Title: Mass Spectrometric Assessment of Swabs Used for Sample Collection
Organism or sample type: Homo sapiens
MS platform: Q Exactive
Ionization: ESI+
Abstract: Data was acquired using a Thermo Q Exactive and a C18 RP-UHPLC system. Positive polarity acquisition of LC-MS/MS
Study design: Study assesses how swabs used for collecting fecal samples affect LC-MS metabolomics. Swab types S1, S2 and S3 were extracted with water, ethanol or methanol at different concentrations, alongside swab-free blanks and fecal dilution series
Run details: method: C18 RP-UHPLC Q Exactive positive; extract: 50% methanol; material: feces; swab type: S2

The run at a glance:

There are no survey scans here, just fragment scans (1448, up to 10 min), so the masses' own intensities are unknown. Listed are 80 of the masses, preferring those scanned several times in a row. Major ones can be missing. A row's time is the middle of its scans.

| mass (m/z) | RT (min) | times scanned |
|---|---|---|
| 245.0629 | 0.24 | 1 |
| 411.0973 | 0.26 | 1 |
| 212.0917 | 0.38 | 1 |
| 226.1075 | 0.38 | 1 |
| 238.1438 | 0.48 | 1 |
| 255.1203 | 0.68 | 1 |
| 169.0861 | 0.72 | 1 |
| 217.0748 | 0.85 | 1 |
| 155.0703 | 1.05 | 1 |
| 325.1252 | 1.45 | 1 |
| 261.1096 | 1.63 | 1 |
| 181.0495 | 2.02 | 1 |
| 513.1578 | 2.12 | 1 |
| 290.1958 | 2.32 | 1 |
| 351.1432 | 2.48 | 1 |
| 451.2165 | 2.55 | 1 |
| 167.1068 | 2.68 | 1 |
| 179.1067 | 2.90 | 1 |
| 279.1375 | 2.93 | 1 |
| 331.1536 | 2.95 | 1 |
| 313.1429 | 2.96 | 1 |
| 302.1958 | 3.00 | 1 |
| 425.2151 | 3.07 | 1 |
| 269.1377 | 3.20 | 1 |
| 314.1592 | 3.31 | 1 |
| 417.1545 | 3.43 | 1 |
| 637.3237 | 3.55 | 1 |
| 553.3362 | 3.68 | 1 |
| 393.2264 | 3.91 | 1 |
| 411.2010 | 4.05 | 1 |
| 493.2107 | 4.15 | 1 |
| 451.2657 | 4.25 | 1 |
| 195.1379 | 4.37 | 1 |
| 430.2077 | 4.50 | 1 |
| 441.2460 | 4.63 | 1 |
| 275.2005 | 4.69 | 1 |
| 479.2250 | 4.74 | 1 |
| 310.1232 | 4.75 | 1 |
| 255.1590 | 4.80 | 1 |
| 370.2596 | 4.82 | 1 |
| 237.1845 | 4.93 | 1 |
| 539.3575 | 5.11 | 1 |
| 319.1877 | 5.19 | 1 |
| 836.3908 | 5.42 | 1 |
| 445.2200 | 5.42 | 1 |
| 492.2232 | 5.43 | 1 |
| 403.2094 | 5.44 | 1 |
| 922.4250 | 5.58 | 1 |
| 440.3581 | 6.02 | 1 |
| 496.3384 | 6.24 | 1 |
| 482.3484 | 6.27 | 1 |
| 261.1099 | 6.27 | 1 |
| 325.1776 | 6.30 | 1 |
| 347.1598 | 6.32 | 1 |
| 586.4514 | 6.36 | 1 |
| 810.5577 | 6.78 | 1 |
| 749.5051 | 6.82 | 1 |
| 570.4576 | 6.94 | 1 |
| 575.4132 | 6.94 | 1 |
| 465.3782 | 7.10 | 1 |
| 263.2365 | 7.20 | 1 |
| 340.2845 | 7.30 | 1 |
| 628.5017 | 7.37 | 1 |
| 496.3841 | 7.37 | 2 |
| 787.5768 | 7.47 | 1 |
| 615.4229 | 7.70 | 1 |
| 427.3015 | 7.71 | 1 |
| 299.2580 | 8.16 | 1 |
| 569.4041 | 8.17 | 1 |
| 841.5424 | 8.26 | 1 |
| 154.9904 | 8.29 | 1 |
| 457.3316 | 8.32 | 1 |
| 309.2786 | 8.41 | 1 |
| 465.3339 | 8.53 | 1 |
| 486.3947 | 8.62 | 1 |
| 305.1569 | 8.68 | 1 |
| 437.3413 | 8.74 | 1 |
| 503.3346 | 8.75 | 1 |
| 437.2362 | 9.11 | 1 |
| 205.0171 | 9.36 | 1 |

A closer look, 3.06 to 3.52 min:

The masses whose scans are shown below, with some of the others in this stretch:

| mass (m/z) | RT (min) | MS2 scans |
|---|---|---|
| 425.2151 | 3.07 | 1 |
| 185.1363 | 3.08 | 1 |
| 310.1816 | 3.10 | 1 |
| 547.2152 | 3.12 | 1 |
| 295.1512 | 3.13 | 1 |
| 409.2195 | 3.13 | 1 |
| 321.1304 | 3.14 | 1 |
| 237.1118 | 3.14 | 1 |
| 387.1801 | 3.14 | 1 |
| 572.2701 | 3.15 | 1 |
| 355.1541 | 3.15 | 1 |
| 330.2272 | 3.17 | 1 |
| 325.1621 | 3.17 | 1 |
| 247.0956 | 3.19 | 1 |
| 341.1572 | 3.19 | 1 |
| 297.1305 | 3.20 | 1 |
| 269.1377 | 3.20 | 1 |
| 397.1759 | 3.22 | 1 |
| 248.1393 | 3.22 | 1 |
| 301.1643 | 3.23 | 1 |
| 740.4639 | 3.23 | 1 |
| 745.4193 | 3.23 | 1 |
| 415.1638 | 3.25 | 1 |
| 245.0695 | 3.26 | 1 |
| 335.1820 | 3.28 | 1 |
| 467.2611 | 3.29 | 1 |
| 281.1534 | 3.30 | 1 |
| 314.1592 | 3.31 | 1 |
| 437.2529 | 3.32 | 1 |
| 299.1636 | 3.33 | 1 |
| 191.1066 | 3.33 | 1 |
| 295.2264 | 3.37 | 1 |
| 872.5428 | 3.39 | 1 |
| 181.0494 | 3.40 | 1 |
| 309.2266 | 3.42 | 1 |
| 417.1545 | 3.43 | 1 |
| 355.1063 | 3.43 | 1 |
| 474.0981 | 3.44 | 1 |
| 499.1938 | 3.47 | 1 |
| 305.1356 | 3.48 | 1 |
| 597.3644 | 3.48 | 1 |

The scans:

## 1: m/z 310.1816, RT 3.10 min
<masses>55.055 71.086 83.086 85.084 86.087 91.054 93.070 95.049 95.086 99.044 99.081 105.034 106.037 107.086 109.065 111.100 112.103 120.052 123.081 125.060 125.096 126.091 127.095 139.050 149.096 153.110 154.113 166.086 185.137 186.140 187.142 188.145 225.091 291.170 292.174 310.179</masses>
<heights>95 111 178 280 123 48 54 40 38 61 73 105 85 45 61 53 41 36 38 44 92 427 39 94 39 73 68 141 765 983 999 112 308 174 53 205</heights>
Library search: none. Formula: undetermined. By mass alone: 126.091 C7H12NO+, 125.096 C8H13O+, 83.086 C6H11+, 71.086 C5H11+, 55.055 C4H7+.

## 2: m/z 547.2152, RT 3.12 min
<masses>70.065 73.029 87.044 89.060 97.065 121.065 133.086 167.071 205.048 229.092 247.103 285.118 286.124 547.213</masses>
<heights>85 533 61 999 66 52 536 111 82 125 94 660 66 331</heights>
Ion formula probably C26H36NaO11+. Confidence 0.53.

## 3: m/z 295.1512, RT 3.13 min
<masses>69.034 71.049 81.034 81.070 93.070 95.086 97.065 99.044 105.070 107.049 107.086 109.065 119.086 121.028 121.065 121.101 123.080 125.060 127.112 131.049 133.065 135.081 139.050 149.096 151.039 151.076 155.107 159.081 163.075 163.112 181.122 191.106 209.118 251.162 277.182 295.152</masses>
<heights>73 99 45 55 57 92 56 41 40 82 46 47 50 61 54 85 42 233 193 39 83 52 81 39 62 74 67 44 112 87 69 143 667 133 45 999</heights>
Ion formula probably C14H24NaO5+. Another ion of the same compound would help confirm this. Confidence 0.87.

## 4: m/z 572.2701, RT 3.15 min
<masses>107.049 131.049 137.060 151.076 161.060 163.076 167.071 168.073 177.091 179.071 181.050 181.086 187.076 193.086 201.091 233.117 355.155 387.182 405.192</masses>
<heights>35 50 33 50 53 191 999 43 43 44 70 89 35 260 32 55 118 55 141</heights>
[M+NH4]+ of C27H38O12; a weak lead is Ssioriside, COc1cc(CC(CO)C(COC2OCC(O)C(O)C2O)Cc2cc(OC)c(O)c(OC)c2)cc(OC)c1O or something close to it. Confidence 0.69.

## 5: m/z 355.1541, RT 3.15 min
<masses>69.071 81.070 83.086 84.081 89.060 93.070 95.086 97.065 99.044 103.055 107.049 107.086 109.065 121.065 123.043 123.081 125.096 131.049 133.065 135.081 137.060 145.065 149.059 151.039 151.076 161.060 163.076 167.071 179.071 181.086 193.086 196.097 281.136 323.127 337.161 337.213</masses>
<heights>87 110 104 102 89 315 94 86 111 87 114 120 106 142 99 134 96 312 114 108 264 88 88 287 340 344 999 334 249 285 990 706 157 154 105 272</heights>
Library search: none. Formula: undetermined. By mass alone: 123.081 C8H11O+, 121.065 C8H9O+, 107.086 C8H11+, 107.049 C7H7O+, 93.070 C7H9+.

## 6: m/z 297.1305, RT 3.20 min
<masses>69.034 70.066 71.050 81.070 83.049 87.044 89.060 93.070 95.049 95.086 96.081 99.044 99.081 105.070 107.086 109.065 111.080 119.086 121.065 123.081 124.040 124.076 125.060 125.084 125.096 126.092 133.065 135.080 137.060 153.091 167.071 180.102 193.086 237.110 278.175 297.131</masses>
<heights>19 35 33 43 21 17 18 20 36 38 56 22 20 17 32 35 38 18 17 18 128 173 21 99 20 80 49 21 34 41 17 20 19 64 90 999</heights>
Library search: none. Formula: undetermined. Precursor loses C2H4O2 to 237.110. By mass alone: 126.092 C7H12NO+, 124.076 C7H10NO+, 124.040 C6H6NO2+, 96.081 C6H10N+, 81.070 C6H9+.

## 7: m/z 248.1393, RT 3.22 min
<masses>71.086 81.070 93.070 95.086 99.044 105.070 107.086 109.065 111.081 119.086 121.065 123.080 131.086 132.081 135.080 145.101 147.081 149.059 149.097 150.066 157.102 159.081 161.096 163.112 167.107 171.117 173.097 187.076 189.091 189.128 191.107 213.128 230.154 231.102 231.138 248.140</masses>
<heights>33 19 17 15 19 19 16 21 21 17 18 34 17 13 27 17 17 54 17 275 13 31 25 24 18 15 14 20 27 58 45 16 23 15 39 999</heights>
[M+H]+ of C13H17N3O2; probably 3,N4-4-Oxo-(2E)-nonenal-cytosine, CCCCCC(=O)Cc1cnc2cc[nH]c(=O)n12 or a near isomer. Confidence 0.80.
Chance of each structure for C13H17N3O2 [M+H]+:
- 50% 3,N4-4-Oxo-(2E)-nonenal-cytosine, CCCCCC(=O)Cc1cnc2cc[nH]c(=O)n12
- 5% N-(2-oxo-1,3-dihydrobenzimidazol-5-yl)hexanamide, CCCCCC(=O)Nc1ccc2[nH]c(=O)[nH]c2c1
- 45% not listed

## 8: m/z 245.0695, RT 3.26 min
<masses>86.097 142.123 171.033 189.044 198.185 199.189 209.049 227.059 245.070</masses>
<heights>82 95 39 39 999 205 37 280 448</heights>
Likely metal adduct ion. A better scan would help confirm this. Confidence 0.90.

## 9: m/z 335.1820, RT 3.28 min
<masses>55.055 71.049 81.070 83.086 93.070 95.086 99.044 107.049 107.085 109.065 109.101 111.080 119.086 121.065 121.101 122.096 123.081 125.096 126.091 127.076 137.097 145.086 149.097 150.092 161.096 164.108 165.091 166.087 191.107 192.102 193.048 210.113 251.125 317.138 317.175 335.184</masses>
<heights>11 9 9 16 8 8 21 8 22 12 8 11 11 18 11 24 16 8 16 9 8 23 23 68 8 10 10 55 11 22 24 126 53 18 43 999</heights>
Ion C17H28NaO5+, likely [M+Na]+ of C17H28O5; structure open.

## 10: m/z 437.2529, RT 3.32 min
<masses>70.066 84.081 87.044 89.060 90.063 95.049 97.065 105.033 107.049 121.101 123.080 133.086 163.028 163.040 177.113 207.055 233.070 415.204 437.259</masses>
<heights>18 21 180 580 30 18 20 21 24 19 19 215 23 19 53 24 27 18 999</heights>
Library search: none. Formula: undetermined. By mass alone: 133.086 C6H13O3+, 89.060 C4H9O2+, 87.044 C4H7O2+.

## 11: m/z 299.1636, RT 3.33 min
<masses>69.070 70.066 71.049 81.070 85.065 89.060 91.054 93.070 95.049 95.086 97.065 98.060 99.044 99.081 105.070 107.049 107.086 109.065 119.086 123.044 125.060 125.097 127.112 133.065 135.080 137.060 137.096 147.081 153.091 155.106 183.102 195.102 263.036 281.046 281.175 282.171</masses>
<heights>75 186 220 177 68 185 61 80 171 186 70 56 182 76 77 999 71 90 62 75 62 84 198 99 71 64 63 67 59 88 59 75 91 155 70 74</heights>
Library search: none. Formula: undetermined. By mass alone: 127.112 C8H15O+, 107.049 C7H7O+, 95.086 C7H11+, 71.049 C4H7O+, 70.066 C4H8N+.

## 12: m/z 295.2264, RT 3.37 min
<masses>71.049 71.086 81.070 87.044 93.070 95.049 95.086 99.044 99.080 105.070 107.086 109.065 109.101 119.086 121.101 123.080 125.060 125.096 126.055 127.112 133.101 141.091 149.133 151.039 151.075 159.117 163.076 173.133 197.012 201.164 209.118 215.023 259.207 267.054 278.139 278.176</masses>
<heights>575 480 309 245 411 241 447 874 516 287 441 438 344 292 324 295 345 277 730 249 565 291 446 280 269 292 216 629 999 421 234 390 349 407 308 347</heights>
Ion C18H31O3+, likely [M+H]+ of C18H30O3; structure open. Confidence 0.86.

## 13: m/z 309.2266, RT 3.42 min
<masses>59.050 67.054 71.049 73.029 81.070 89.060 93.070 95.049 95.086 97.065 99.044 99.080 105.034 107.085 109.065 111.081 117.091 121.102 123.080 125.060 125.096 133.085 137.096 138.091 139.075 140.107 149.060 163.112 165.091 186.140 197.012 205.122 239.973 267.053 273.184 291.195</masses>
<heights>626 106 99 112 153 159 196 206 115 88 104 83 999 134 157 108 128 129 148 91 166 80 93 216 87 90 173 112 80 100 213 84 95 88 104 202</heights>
Likely PPG (5), CC(O)COC(C)COC(C)COC(C)COC(C)CO (C15H32O6, [M+H]+). A better scan would help confirm this. Confidence 0.75.
Chance of each structure for C15H32O6 [M+H]+:
- 75% PPG (5), CC(O)COC(C)COC(C)COC(C)COC(C)CO
- 25% not listed

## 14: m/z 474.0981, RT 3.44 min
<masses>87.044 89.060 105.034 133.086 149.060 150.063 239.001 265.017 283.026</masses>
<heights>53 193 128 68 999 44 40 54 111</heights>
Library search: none. Formula: undetermined. By mass alone: 133.086 C6H13O3+, 89.060 C4H9O2+, 87.044 C4H7O2+.

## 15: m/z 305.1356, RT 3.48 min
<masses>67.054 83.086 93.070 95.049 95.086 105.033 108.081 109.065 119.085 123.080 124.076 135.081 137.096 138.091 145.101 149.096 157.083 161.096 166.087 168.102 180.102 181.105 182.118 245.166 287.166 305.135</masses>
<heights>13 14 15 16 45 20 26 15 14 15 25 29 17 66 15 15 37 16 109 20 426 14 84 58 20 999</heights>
Ion formula probably C15H22NaO5+. The call may need more than this one scan.

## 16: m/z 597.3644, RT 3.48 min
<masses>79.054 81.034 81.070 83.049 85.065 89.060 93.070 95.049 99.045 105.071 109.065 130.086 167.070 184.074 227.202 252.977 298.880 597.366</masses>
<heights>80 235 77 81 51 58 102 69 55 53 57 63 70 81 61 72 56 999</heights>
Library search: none. Formula: undetermined. By mass alone: 93.070 C7H9+, 83.049 C5H7O+, 81.070 C6H9+, 81.034 C5H5O+, 79.054 C6H7+.

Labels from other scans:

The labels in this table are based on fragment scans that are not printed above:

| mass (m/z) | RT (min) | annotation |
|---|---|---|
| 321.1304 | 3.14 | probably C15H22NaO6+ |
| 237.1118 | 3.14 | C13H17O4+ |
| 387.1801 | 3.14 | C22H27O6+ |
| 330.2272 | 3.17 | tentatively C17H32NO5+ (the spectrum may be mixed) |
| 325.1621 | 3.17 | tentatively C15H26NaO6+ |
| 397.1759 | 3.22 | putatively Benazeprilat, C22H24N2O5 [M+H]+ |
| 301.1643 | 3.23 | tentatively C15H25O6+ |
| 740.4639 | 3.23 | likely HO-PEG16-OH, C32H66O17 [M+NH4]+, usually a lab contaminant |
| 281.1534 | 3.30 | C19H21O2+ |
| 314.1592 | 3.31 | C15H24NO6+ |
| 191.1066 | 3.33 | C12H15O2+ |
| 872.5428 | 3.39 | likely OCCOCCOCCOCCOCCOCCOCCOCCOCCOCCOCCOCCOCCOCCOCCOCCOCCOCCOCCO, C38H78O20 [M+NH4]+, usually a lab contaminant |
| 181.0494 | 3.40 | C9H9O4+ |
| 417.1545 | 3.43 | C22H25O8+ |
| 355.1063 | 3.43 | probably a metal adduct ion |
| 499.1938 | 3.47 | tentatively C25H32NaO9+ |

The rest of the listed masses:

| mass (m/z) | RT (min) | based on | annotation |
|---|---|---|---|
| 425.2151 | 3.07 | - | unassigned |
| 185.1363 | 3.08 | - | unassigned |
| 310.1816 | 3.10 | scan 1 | unassigned |
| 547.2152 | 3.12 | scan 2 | tentatively C26H36NaO11+ |
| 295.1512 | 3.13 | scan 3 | tentatively C14H24NaO5+ |
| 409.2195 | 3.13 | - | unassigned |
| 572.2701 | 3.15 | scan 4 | tentatively Ssioriside or an isomer, C27H38O12 [M+NH4]+ |
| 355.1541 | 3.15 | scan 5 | unassigned |
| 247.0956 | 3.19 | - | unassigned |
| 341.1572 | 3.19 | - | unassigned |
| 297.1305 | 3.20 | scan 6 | unassigned |
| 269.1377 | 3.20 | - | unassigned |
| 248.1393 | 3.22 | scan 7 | likely 3,N4-4-Oxo-(2E)-nonenal-cytosine or an isomer, C13H17N3O2 [M+H]+ |
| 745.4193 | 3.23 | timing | probably [M+Na]+ of the molecule that gives 740.4639 (likely HO-PEG16-OH), usually a lab contaminant |
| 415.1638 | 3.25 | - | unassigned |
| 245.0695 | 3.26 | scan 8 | probably a metal adduct ion |
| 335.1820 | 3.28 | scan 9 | probably C17H28O5 [M+Na]+ |
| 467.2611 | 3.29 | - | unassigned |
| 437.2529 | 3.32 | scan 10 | unassigned |
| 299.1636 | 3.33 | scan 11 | unassigned |
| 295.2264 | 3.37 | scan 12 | probably C18H30O3 [M+H]+ |
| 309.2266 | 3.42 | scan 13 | likely PPG (5), C15H32O6 [M+H]+, usually a lab contaminant |
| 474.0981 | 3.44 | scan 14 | unassigned |
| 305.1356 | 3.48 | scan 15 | tentatively C15H22NaO5+ |
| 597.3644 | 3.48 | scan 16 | unassigned |

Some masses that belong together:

- At 3.23 min, 2 masses probably come from one molecule, likely HO-PEG16-OH (C32H66O17), usually a lab contaminant: 740.4639 [M+NH4]+ and 745.4193 [M+Na]+.